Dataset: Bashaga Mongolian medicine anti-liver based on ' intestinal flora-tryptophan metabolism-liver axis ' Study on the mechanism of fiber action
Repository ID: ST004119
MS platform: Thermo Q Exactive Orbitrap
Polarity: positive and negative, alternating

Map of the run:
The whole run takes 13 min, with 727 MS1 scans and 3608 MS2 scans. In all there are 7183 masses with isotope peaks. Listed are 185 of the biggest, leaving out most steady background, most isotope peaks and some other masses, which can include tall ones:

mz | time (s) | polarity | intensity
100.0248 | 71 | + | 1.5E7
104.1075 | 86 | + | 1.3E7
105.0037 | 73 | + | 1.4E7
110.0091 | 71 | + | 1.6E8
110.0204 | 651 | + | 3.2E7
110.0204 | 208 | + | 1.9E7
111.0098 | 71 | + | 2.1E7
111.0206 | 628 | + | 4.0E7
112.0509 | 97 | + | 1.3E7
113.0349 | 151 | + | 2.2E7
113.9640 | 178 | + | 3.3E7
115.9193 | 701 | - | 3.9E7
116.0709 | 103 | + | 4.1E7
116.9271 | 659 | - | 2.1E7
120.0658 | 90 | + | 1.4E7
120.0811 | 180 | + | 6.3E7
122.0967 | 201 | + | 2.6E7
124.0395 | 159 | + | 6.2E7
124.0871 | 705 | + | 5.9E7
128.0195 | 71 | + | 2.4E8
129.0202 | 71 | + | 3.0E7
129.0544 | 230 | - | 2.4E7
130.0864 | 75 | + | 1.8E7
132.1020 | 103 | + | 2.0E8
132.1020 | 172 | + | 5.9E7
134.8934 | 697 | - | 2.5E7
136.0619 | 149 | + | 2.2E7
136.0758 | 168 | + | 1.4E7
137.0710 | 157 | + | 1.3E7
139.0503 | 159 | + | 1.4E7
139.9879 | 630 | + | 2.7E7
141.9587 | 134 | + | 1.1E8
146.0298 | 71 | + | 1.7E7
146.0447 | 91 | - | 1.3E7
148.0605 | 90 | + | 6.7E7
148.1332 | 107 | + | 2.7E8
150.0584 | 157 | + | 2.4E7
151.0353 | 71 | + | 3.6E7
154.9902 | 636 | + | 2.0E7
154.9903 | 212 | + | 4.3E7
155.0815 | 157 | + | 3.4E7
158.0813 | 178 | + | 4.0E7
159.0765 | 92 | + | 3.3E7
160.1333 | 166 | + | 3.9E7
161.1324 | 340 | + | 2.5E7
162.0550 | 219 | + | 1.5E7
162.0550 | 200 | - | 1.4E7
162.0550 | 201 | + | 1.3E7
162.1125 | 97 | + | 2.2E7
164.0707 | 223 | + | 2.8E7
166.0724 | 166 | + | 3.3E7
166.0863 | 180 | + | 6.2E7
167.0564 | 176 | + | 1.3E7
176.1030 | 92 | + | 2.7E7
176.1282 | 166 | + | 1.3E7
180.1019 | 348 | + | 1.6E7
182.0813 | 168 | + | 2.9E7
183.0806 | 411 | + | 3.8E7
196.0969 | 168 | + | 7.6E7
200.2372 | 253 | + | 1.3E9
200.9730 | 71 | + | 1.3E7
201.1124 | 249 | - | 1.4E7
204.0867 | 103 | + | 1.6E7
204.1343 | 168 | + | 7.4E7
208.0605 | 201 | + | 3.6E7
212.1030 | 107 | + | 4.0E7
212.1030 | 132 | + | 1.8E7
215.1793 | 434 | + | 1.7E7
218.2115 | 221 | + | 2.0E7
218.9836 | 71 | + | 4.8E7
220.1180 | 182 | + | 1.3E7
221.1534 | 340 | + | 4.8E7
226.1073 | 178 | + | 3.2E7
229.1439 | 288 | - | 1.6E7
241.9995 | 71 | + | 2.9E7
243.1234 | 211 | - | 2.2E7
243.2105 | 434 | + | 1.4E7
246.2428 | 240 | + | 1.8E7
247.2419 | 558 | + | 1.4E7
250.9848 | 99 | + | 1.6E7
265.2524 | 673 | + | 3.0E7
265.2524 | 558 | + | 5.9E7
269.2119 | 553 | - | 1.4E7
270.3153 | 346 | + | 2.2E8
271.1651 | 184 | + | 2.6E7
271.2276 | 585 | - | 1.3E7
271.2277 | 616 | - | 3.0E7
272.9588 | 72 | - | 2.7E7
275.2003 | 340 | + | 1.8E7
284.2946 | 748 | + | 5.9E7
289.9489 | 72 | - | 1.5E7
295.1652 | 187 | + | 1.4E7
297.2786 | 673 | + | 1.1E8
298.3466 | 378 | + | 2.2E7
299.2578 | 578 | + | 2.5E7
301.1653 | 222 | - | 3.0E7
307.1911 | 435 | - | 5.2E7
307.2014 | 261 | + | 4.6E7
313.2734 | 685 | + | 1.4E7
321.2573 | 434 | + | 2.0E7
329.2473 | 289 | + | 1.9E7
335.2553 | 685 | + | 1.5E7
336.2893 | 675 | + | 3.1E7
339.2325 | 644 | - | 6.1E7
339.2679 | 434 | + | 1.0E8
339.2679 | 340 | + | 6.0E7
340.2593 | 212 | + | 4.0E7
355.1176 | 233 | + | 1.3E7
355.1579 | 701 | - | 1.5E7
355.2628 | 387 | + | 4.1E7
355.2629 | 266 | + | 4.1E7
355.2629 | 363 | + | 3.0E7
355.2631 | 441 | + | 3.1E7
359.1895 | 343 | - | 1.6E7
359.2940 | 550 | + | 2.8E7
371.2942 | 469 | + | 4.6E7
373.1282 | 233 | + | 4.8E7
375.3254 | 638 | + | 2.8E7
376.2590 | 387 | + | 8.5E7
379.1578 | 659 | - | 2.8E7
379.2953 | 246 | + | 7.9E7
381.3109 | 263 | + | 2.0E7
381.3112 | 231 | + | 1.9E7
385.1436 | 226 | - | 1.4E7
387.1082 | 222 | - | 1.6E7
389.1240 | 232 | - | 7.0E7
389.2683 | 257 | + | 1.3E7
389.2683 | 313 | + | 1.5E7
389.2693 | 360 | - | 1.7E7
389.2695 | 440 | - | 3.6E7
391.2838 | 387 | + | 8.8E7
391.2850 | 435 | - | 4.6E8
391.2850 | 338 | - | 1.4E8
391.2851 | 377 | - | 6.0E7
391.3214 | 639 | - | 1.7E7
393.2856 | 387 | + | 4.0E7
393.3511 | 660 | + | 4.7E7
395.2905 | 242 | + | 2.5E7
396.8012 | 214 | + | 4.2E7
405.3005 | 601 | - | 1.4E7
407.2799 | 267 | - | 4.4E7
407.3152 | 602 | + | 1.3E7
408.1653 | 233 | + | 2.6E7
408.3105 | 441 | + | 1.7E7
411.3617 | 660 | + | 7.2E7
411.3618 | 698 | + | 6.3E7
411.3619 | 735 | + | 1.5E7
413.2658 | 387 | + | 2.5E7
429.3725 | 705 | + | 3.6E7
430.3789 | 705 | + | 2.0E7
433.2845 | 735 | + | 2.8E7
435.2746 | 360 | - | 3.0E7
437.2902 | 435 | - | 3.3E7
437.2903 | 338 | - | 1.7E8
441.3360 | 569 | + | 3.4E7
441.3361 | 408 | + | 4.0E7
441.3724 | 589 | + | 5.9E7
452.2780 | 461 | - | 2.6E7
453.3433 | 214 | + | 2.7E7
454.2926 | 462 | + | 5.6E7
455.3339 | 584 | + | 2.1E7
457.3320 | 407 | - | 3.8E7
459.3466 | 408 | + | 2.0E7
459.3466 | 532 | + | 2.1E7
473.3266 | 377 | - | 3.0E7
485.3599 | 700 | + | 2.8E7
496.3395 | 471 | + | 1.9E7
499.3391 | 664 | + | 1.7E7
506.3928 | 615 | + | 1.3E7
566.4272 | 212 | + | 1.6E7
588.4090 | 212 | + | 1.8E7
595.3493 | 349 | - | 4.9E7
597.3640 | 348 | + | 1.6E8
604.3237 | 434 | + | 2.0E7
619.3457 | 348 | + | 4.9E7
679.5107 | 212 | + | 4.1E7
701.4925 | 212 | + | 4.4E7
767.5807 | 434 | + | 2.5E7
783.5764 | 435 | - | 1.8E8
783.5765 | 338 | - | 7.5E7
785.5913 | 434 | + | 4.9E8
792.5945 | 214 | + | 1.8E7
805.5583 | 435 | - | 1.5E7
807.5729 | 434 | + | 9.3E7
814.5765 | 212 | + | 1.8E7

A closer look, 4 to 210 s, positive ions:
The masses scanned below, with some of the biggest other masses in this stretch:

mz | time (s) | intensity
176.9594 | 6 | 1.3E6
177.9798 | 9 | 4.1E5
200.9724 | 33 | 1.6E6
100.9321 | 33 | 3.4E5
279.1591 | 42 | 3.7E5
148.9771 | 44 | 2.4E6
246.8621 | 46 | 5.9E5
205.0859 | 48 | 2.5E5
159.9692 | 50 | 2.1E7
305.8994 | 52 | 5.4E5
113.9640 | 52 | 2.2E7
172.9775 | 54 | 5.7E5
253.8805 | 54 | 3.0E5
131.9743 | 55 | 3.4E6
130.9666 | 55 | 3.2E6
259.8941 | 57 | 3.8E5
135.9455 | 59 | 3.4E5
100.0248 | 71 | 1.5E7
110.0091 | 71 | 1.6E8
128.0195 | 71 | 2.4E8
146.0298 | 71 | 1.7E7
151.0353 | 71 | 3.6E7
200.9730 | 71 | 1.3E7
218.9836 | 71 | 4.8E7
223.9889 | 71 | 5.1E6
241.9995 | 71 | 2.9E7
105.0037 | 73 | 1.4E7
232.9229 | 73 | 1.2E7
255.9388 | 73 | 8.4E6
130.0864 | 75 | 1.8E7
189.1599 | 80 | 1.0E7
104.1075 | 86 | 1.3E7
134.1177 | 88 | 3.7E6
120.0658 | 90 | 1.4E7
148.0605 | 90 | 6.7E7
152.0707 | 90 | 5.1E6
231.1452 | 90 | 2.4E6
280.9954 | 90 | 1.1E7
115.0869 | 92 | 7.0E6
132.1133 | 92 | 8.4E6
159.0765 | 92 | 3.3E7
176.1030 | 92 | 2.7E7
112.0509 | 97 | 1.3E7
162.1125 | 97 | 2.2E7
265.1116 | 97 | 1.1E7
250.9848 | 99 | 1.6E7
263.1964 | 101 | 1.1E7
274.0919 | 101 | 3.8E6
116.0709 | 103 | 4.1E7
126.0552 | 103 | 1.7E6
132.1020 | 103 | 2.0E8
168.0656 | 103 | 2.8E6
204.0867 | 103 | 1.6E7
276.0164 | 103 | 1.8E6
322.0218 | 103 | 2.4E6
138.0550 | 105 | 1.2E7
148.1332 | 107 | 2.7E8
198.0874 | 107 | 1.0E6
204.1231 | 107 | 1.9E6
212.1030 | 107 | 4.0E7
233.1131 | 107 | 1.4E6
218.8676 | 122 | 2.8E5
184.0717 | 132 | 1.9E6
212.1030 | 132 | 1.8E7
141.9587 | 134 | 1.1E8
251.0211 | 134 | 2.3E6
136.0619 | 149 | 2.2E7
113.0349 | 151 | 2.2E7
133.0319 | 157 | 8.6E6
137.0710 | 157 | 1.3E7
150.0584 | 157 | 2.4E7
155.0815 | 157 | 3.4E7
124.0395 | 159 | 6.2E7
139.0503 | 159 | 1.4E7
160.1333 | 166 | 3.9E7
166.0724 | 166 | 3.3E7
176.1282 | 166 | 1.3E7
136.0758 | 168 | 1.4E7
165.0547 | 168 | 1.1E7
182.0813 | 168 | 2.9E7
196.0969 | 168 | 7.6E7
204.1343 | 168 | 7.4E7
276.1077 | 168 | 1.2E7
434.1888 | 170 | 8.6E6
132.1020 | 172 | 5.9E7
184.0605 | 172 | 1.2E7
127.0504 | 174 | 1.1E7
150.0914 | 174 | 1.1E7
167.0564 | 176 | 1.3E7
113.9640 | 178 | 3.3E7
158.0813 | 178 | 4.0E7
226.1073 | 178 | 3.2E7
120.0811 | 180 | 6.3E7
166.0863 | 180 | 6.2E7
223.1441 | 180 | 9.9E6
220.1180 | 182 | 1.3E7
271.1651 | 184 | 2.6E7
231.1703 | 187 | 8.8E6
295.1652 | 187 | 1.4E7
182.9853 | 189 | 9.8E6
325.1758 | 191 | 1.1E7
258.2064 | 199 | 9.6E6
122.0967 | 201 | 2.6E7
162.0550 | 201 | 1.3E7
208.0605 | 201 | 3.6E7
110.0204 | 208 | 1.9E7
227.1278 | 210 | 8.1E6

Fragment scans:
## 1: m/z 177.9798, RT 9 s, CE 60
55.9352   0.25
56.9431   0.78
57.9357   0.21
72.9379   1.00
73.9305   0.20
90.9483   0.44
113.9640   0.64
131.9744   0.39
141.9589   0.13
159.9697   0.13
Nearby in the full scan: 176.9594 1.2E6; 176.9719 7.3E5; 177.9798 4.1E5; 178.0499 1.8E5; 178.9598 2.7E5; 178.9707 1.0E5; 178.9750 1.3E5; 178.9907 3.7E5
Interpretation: Reads as inorganic or metal-containing ion. (p = 0.80)

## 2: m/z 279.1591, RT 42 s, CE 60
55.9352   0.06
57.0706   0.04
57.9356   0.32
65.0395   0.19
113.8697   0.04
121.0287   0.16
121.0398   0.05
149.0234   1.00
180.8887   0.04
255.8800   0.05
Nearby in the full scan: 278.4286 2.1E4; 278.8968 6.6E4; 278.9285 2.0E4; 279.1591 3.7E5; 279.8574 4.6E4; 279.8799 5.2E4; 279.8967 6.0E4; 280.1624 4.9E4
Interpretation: Peaks explained: 149.0234 C8H5O3+, 65.0395 C5H5+. [M+H]+ of C16H22O4: Dibutyl phthalate, CCCCOC(=O)c1ccccc1C(=O)OCCCC, or an isomer much like it. (p = 0.91) Class: Benzene and substituted derivatives.

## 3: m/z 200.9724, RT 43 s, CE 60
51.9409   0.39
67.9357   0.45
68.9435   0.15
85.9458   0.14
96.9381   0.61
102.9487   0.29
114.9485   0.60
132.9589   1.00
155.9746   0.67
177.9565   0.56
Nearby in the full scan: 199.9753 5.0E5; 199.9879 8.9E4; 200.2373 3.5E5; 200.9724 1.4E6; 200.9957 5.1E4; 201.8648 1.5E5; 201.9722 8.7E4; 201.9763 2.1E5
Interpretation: Reads as inorganic or metal-containing ion. (p = 0.80)

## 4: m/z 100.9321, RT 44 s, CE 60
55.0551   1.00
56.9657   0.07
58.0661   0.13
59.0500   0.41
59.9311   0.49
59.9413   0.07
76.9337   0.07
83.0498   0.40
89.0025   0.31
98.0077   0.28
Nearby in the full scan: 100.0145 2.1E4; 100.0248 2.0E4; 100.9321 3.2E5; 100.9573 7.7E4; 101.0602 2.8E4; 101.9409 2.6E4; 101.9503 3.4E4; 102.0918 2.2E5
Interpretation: Not annotated.

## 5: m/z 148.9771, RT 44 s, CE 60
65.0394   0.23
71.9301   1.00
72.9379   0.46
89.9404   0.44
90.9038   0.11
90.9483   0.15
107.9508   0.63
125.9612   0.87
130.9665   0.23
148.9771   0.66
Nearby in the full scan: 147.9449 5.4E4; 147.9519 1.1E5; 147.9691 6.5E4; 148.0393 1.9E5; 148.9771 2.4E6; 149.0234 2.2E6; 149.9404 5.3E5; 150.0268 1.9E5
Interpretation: Reads as inorganic or metal-containing ion. (p = 0.80)

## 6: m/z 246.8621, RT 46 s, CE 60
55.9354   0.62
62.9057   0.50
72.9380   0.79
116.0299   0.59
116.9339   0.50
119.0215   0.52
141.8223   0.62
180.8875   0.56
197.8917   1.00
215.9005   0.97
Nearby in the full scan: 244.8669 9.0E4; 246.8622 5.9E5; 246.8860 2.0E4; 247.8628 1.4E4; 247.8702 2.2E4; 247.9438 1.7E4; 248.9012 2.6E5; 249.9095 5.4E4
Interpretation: Reads as inorganic or metal-containing ion. (p = 0.65)

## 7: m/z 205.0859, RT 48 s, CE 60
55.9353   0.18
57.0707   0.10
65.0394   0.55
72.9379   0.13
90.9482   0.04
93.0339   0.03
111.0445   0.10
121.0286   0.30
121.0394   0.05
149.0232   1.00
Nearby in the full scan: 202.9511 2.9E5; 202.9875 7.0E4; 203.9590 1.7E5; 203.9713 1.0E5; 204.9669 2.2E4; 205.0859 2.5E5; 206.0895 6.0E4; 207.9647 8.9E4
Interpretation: Losses from the precursor: C4H8 to 149.0232. Peaks explained: 149.0232 C8H5O3+, 121.0286 C7H5O2+, 111.0445 C6H7O2+, 65.0394 C5H5+. [M+H-H2O]+ of C12H14O4; best candidate, uncertain: Monobutyl phthalate, CCCCOC(=O)c1ccccc1C(=O)O. (p = 0.60). Class: Benzene and substituted derivatives.
Candidates for C12H14O4 [M+H-H2O]+, with the chance of each:
Monobutyl phthalate, CCCCOC(=O)c1ccccc1C(=O)O: 60%
none of these: 40%

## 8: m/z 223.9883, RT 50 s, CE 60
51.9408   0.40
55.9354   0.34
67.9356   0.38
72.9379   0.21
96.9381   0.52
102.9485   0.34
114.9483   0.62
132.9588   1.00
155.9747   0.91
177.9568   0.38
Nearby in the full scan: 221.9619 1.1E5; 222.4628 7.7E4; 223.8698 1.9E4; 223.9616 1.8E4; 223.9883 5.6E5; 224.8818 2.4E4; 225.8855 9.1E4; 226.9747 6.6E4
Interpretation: Reads as inorganic or metal-containing ion. (p = 0.80)

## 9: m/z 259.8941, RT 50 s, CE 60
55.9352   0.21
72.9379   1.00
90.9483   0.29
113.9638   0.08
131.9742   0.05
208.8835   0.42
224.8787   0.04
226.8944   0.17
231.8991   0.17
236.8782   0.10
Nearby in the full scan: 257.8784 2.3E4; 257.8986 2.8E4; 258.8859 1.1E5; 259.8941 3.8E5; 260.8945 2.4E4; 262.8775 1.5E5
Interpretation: Reads as inorganic or metal-containing ion. (p = 0.80)

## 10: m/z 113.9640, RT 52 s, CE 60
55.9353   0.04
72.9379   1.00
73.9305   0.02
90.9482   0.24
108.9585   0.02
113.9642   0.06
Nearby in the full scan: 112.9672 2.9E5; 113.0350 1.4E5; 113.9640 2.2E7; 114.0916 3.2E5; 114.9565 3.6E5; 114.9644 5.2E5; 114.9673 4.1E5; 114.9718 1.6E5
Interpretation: Reads as inorganic or metal-containing ion. (p = 0.80)

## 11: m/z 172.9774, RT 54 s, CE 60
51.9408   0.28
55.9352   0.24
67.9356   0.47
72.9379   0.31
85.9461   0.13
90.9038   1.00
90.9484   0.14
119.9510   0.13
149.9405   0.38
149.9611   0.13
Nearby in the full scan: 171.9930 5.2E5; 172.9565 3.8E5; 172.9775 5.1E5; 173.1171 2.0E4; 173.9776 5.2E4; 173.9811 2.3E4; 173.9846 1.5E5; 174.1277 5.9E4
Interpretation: Reads as inorganic or metal-containing ion. (p = 0.80)

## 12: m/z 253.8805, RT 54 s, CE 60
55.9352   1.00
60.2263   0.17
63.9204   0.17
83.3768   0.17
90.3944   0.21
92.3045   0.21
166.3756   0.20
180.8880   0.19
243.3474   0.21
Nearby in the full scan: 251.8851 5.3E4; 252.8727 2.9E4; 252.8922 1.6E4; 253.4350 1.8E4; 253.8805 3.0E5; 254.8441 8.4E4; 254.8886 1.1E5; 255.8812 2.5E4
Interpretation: Reads as inorganic or metal-containing ion. A better scan would help confirm this. (p = 0.78)

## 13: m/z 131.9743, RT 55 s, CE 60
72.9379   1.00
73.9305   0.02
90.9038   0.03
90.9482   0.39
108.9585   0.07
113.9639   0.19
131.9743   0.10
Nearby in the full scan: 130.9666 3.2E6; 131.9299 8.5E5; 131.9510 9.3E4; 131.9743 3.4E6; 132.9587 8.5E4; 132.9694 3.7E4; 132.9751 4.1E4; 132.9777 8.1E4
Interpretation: Reads as inorganic or metal-containing ion. (p = 0.80)

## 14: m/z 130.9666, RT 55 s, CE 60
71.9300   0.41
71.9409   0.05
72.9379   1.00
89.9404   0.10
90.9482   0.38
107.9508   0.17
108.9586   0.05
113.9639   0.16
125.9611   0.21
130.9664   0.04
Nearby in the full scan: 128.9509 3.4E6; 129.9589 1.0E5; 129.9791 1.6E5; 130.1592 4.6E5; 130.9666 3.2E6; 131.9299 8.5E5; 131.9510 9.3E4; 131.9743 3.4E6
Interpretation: Reads as inorganic or metal-containing ion. (p = 0.80)

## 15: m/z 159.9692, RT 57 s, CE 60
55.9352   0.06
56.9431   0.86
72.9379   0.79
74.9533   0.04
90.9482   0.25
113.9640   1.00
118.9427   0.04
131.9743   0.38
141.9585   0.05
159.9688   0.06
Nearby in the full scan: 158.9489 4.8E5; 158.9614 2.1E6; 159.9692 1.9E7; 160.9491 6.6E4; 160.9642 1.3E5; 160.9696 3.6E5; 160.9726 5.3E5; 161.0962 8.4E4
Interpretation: Reads as inorganic or metal-containing ion. (p = 0.80)

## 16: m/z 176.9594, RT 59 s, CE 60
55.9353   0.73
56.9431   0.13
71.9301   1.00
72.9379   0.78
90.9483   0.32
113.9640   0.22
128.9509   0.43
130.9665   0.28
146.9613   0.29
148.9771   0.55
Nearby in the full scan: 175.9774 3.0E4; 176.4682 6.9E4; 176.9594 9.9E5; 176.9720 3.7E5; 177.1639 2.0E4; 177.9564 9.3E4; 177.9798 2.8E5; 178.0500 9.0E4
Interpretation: Reads as inorganic or metal-containing ion. (p = 0.80)

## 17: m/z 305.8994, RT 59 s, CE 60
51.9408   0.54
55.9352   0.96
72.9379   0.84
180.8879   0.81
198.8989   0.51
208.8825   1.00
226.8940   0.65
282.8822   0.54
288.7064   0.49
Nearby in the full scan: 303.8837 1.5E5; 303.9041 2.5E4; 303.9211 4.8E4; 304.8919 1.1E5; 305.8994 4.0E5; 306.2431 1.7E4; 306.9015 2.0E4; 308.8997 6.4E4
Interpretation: Reads as inorganic or metal-containing ion. (p = 0.80)

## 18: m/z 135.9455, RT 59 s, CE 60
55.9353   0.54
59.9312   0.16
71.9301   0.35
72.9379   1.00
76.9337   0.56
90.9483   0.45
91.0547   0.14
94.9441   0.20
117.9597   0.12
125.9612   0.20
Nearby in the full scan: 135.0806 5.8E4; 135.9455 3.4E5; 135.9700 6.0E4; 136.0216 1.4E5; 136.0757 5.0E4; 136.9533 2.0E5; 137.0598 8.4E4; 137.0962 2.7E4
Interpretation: Reads as inorganic or metal-containing ion. (p = 0.80)

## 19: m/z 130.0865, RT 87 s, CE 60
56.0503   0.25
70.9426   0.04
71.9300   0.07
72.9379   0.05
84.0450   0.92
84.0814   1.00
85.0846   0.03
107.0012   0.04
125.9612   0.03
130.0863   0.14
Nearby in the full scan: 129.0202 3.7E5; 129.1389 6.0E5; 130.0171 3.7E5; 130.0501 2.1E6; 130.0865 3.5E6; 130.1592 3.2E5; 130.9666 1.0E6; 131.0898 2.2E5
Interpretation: The ion is C6H12NO2+. Possibly formed in the source. (p = 1.00)

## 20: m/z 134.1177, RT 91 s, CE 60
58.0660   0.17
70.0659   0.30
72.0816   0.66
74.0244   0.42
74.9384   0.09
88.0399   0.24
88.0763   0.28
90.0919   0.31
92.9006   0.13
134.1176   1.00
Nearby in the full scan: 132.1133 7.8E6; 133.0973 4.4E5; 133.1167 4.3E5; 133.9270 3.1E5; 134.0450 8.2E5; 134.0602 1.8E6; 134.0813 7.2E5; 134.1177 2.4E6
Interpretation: Losses from the precursor: C2H6O to 88.0763. Assigned product ions: 90.0919 C4H12NO+, 88.0763 C4H10NO+, 72.0816 C4H10N+, 70.0659 C4H8N+. [M]+ of C6H16NO2; best candidate, uncertain: bis(2-hydroxyethyl)-dimethylazanium, C[N+](C)(CCO)CCO. (p = 0.52) Class: Organonitrogen compounds. The spectrum may be mixed.
Candidates for C6H16NO2 [M]+, with the chance of each:
bis(2-hydroxyethyl)-dimethylazanium, C[N+](C)(CCO)CCO: 52%
none of these: 48%

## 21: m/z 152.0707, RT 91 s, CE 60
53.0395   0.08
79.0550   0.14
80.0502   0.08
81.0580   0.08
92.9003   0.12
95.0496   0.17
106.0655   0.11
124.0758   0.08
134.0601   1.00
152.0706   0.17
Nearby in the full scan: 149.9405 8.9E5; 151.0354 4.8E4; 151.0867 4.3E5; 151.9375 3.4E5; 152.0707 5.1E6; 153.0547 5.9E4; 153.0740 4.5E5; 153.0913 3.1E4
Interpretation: Peaks explained: 134.0601 C8H8NO+, 124.0758 C7H10NO+, 106.0655 C7H8N+, 95.0496 C6H7O+, 80.0502 C5H6N+, 79.0550 C6H7+. The ion is C8H10NO2+. (p = 1.00)

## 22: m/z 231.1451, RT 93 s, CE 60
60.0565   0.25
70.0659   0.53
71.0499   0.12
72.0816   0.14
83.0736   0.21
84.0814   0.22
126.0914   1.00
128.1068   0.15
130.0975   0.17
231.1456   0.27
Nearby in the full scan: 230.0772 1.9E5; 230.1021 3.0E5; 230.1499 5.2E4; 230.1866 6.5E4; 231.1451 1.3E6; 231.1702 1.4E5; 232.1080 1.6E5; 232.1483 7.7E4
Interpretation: Fragment formulas: 130.0975 C5H12N3O+, 128.1068 C7H14NO+, 126.0914 C7H12NO+, 84.0814 C5H10N+, 72.0816 C4H10N+, 70.0659 C4H8N+. Ion C9H19N4O3+, likely [M+H]+ of C9H18N4O3; structure open. (p = 0.89). Class: Carboxylic acids and derivatives.
Candidates for C9H18N4O3 [M+H]+, with the chance of each:
CC(=O)CNC(CCCN=C(N)N)C(=O)O: 18%
none of these: 82%

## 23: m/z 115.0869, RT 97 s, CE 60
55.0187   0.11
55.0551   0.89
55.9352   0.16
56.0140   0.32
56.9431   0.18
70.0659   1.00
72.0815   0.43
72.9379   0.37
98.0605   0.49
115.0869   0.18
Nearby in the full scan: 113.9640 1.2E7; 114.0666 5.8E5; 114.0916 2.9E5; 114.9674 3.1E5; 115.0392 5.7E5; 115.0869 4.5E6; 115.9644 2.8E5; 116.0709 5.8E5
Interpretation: Losses from the precursor: NH3 to 98.0605, HNCO to 72.0815, CH3NO to 70.0659, C3H9N to 56.0140. Assigned product ions: 98.0605 C5H8NO+, 72.0815 C4H10N+, 70.0659 C4H8N+, 56.0140 C2H2NO+, 55.0551 C4H7+, 55.0187 C3H3O+. Ion C5H11N2O+, likely [M+H]+ of C5H10N2O; structure open. (p = 0.72).
Candidates for C5H10N2O [M+H]+, with the chance of each:
1,3-diazepan-2-one, O=C1NCCCCN1: 50%
pyrrolidine-1-carboxamide, NC(=O)N1CCCC1: 9%
4-isocyanatobutan-1-amine, NCCCCN=C=O: 5%
none of these: 36%

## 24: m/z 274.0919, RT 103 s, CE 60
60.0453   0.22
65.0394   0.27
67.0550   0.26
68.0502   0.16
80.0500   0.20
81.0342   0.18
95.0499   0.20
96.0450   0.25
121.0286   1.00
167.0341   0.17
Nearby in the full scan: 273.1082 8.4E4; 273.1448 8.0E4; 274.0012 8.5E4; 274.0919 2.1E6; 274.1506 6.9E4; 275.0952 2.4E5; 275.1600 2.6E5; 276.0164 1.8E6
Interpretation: Fragment formulas: 121.0286 C7H5O2+, 96.0450 C5H6NO+, 67.0550 C5H7+, 65.0394 C5H5+. Ion C11H16NO7+, likely [M+H-2H2O]+ of C11H19NO9; structure open. (p = 0.89)

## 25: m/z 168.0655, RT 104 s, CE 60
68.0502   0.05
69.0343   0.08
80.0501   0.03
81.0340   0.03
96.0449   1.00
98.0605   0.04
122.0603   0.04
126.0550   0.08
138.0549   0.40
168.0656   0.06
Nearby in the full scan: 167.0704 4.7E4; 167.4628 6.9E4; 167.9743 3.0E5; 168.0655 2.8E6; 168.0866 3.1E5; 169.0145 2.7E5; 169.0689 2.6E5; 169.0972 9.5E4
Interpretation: Fragments: 138.0549 C7H8NO2+, 96.0449 C5H6NO+. The ion is C8H10NO3+. (p = 1.00)

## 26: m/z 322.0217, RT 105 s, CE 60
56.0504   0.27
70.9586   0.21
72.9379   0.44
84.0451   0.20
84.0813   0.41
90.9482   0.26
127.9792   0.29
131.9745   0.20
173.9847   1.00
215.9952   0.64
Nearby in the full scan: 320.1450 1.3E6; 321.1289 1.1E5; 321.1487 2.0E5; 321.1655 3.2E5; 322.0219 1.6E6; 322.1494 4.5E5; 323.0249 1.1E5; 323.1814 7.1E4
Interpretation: Small ions: 84.0813 C5H10N+, 84.0451 C4H6NO+.

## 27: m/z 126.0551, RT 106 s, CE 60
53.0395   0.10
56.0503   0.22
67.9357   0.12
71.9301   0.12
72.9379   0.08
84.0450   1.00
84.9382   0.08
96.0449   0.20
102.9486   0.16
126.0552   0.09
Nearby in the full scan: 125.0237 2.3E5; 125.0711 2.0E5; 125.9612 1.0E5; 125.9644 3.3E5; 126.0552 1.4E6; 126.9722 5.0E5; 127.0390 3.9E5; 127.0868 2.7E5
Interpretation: The ion is C6H8NO2+. Possibly formed in the source. (p = 0.98)

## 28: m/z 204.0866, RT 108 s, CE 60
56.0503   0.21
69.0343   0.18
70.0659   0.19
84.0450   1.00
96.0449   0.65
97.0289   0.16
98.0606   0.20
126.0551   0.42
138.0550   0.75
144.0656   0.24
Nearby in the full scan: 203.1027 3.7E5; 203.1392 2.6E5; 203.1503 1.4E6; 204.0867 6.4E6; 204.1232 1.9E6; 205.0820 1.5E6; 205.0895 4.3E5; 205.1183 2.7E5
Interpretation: Assigned product ions: 138.0550 C7H8NO2+, 96.0449 C5H6NO+, 84.0450 C4H6NO+. [M+H-H2O]+, C8H15NO6, CC(=O)NC1C(O)OC(CO)C(O)C1O, N-acetylglucosamine [level 2] Ambiguous: N-Acetyl-D-Mannosamine (CC(=O)NC(C=O)C(O)C(O)C(O)CO) fits too.

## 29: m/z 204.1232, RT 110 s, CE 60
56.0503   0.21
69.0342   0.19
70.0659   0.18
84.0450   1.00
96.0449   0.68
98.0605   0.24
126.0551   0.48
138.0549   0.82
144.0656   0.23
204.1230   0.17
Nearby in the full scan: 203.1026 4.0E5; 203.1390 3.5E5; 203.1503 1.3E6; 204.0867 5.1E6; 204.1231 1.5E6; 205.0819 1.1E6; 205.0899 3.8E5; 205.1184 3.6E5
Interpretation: Peaks explained: 144.0656 C6H10NO3+, 138.0549 C7H8NO2+, 126.0551 C6H8NO2+, 98.0605 C5H8NO+, 96.0449 C5H6NO+, 84.0450 C4H6NO+. The ion is C9H18NO4+. (p = 0.98).
Candidates for C9H19NO5 [M+H-H2O]+, with the chance of each:
3,4,5,6-tetrahydroxy-2-(propan-2-ylamino)hexanal, CC(C)NC(C=O)C(O)C(O)C(O)CO: 6%
6-(hydroxymethyl)-3-(propan-2-ylamino)oxane-2,4,5-triol, CC(C)NC1C(O)OC(CO)C(O)C1O: 4%
none of these: 90%

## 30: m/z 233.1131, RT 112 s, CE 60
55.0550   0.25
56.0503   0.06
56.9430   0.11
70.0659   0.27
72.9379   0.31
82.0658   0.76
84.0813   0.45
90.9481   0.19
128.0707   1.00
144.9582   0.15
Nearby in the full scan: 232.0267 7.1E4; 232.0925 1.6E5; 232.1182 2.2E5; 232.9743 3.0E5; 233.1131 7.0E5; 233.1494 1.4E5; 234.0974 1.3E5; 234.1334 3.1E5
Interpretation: Peaks explained: 128.0707 C6H10NO2+, 84.0813 C5H10N+, 82.0658 C5H8N+. Ion C9H17N2O5+, likely [M+H]+ of C9H16N2O5; structure open. (p = 0.75).
Candidates for C9H16N2O5 [M+H]+, with the chance of each:
N-acetyl-LL-2,6-diaminopimelic acid, CC(=O)NC(CCCC(N)C(=O)O)C(=O)O: 21%
NC(CCCC(N)C(=O)CC(=O)O)C(=O)O (in silico): 3%
none of these: 76%

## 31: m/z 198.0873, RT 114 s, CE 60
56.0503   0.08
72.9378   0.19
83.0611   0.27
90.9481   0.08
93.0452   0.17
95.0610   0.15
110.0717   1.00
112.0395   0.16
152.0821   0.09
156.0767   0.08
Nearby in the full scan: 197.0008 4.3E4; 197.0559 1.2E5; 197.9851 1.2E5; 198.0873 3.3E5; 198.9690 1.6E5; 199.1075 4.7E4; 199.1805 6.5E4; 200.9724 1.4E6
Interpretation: Fragment formulas: 110.0717 C5H8N3+, 93.0452 C5H5N2+, 83.0611 C4H7N2+. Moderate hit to N-Acetylhistidine, CC(=O)NC(Cc1c[nH]cn1)C(=O)O; C8H11N3O3 as [M+H]+. The formula is firmer than the structure.

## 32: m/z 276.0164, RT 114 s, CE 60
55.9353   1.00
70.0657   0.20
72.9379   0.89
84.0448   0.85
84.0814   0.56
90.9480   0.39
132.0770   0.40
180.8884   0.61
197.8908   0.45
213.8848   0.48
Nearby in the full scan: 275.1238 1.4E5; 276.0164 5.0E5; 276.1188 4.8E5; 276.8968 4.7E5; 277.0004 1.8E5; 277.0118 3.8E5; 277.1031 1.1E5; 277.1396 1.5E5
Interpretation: Losses from the precursor: C8H13NO5 to 72.9379. Small ions: 84.0448 C4H6NO+, 70.0657 C4H8N+. The spectrum may be mixed.

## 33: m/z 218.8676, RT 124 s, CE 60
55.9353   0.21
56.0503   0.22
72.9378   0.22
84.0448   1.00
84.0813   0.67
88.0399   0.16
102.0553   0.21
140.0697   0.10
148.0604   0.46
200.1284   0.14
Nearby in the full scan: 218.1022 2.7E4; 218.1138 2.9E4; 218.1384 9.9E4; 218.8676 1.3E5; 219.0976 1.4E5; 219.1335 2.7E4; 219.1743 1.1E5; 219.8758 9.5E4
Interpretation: Unknown. The spectrum may be mixed.

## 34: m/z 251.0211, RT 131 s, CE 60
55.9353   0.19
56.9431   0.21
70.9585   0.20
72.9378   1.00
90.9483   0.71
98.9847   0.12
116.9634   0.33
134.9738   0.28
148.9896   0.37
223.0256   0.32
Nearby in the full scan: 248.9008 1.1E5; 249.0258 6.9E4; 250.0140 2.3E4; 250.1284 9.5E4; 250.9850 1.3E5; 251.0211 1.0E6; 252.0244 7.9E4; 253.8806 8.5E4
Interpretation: Reads as inorganic or metal-containing ion. (p = 0.80)

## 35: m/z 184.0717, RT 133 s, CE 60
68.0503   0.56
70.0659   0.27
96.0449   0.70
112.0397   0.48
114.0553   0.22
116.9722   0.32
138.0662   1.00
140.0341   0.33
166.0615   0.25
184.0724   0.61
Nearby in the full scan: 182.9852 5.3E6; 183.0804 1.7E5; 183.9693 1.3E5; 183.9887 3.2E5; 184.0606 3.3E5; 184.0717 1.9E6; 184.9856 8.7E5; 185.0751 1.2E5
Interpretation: Assigned product ions: 138.0662 C6H8N3O+, 112.0397 C5H6NO2+, 96.0449 C5H6NO+, 68.0503 C4H6N+. Ion C7H10N3O3+, likely [M+H]+ of C7H9N3O3; structure open. (p = 0.92).
Candidates for C7H9N3O3 [M+H]+, with the chance of each:
Cc1nc(N)[nH]c(=O)c1CC(=O)O: 36%
none of these: 64%

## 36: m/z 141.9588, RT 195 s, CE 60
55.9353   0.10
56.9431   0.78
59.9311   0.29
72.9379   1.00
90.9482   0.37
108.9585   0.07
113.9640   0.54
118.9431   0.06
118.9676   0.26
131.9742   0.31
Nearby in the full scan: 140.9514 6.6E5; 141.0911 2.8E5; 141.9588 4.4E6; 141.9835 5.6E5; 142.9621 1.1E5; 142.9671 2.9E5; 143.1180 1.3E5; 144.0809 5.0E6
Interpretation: Reads as inorganic or metal-containing ion. (p = 0.80)

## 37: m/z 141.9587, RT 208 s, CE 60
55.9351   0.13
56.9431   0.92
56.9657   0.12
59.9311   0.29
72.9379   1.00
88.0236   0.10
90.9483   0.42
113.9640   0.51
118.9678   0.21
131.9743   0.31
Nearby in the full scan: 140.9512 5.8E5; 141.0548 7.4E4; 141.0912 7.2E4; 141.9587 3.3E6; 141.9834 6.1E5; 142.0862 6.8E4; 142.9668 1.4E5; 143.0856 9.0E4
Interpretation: Reads as inorganic or metal-containing ion. (p = 0.80)

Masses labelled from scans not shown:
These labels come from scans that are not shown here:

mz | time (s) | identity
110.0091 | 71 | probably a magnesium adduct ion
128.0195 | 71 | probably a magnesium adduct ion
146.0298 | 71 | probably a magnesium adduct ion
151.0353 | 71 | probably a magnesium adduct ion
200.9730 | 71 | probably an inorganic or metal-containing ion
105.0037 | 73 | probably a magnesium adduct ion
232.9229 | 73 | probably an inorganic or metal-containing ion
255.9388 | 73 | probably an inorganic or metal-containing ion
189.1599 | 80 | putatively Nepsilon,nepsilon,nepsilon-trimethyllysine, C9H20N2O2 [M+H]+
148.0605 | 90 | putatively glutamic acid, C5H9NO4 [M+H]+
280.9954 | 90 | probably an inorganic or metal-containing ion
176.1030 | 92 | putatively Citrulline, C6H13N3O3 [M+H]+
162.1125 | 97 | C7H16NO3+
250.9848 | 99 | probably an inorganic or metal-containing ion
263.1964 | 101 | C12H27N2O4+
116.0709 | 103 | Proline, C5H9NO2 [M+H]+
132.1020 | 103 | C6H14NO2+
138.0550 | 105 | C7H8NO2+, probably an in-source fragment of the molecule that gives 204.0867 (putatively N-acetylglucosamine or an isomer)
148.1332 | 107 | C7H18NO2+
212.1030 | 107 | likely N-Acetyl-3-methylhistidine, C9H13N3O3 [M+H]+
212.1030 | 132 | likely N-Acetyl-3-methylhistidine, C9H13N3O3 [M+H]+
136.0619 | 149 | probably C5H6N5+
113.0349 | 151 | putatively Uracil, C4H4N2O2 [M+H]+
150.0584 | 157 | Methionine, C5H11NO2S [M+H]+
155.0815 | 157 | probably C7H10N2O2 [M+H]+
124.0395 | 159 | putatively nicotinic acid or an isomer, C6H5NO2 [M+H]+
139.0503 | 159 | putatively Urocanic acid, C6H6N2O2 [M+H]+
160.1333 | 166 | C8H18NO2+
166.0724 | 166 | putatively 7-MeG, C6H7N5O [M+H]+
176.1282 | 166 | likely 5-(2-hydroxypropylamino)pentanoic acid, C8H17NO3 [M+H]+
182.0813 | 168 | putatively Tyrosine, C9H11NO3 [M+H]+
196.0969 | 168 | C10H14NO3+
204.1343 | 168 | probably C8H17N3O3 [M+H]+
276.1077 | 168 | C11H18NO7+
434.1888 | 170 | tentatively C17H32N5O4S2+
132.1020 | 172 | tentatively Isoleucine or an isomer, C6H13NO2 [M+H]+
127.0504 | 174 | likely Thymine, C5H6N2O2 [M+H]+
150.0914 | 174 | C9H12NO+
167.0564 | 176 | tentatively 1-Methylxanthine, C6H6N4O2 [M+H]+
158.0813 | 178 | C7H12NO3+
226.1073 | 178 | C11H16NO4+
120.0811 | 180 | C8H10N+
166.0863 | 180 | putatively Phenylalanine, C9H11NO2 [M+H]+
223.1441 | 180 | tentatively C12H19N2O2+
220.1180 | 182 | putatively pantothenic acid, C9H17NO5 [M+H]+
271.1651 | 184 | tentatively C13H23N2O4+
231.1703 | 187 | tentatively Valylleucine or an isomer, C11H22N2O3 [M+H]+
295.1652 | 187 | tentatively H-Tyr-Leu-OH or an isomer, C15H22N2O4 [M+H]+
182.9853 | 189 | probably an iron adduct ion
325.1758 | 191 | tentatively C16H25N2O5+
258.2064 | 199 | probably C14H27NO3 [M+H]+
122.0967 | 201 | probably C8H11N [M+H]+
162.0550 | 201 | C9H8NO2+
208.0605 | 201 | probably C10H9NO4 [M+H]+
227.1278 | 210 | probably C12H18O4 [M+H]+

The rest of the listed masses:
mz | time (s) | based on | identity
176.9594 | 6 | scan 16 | probably an inorganic or metal-containing ion
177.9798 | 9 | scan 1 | probably an inorganic or metal-containing ion
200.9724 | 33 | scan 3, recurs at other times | probably an inorganic or metal-containing ion (perhaps background, or a peak's tail)
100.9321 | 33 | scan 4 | unassigned
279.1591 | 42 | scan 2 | Dibutyl phthalate or an isomer, C16H22O4 [M+H]+, usually a lab contaminant
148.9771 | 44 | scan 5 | probably an inorganic or metal-containing ion
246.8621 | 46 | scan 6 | probably an inorganic or metal-containing ion
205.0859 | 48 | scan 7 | tentatively Monobutyl phthalate, C12H14O4 [M+H-H2O]+, usually a lab contaminant
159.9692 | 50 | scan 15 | probably an inorganic or metal-containing ion
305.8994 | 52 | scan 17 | probably an inorganic or metal-containing ion
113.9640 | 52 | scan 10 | probably an inorganic or metal-containing ion
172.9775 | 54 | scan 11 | probably an inorganic or metal-containing ion
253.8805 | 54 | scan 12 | probably an inorganic or metal-containing ion
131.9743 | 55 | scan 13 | probably an inorganic or metal-containing ion
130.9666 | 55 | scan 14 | probably an inorganic or metal-containing ion
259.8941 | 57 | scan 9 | probably an inorganic or metal-containing ion
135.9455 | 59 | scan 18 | probably an inorganic or metal-containing ion
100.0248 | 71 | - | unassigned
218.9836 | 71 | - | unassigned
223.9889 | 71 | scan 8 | probably an inorganic or metal-containing ion
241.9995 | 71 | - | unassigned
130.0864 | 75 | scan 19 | C6H12NO2+
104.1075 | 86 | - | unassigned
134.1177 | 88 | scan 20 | tentatively bis(2-hydroxyethyl)-dimethylazanium, C6H16NO2 [M]+ (the spectrum may be mixed), usually a lab contaminant
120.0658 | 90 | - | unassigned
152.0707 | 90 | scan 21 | C8H10NO2+
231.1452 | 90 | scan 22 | probably C9H18N4O3 [M+H]+
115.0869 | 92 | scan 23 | probably C5H10N2O [M+H]+
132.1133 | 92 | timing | probably [M+NH4]+ of the molecule that gives 115.0869 (C5H10N2O)
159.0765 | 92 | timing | probably [M+H-NH3]+ of the molecule that gives 176.1030 (putatively Citrulline)
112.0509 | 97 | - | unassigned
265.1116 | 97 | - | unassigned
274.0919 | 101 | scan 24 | probably C11H19NO9 [M+H-2H2O]+
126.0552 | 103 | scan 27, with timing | C6H8NO2+, probably an in-source fragment of the molecule that gives 204.0867 (putatively N-acetylglucosamine or an isomer)
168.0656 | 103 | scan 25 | C8H10NO3+
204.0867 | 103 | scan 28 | putatively N-acetylglucosamine or an isomer, C8H15NO6 [M+H-H2O]+
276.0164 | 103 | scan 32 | unassigned
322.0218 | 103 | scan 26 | unassigned
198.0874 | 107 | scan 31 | tentatively N-Acetylhistidine or an isomer, C8H11N3O3 [M+H]+
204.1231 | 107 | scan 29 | C9H18NO4+
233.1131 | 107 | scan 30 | probably C9H16N2O5 [M+H]+
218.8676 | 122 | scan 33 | unassigned
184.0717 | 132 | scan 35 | probably C7H9N3O3 [M+H]+
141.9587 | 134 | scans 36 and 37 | probably an inorganic or metal-containing ion
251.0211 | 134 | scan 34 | probably an inorganic or metal-containing ion
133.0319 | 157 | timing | probably [M+H-NH3]+ of the molecule that gives 150.0584 (Methionine)
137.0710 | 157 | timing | probably [M+H-H2O]+ of the molecule that gives 155.0815 (C7H10N2O2)
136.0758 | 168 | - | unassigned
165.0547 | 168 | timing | probably [M+H-NH3]+ of the molecule that gives 182.0813 (putatively Tyrosine)
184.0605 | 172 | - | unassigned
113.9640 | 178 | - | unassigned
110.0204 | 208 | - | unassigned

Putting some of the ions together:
- At 92 s, 2 masses probably come from one molecule, putatively Citrulline (C6H13N3O3): 176.1030 [M+H]+ and 159.0765 [M+H-NH3]+.
- At 92 s, 2 masses probably come from one molecule, C5H10N2O: 115.0869 [M+H]+ and 132.1133 [M+NH4]+.
- At 103 s, 3 masses probably come from one molecule, putatively N-acetylglucosamine or an isomer (C8H15NO6): 204.0867 [M+H-H2O]+, 126.0552 fragment and 138.0550 fragment.
- At 157 s, 2 masses probably come from one molecule, Methionine (C5H11NO2S): 150.0584 [M+H]+ and 133.0319 [M+H-NH3]+.
- At 157 s, 2 masses probably come from one molecule, C7H10N2O2: 155.0815 [M+H]+ and 137.0710 [M+H-H2O]+.
- At 168 s, 2 masses probably come from one molecule, putatively Tyrosine (C9H11NO3): 182.0813 [M+H]+ and 165.0547 [M+H-NH3]+.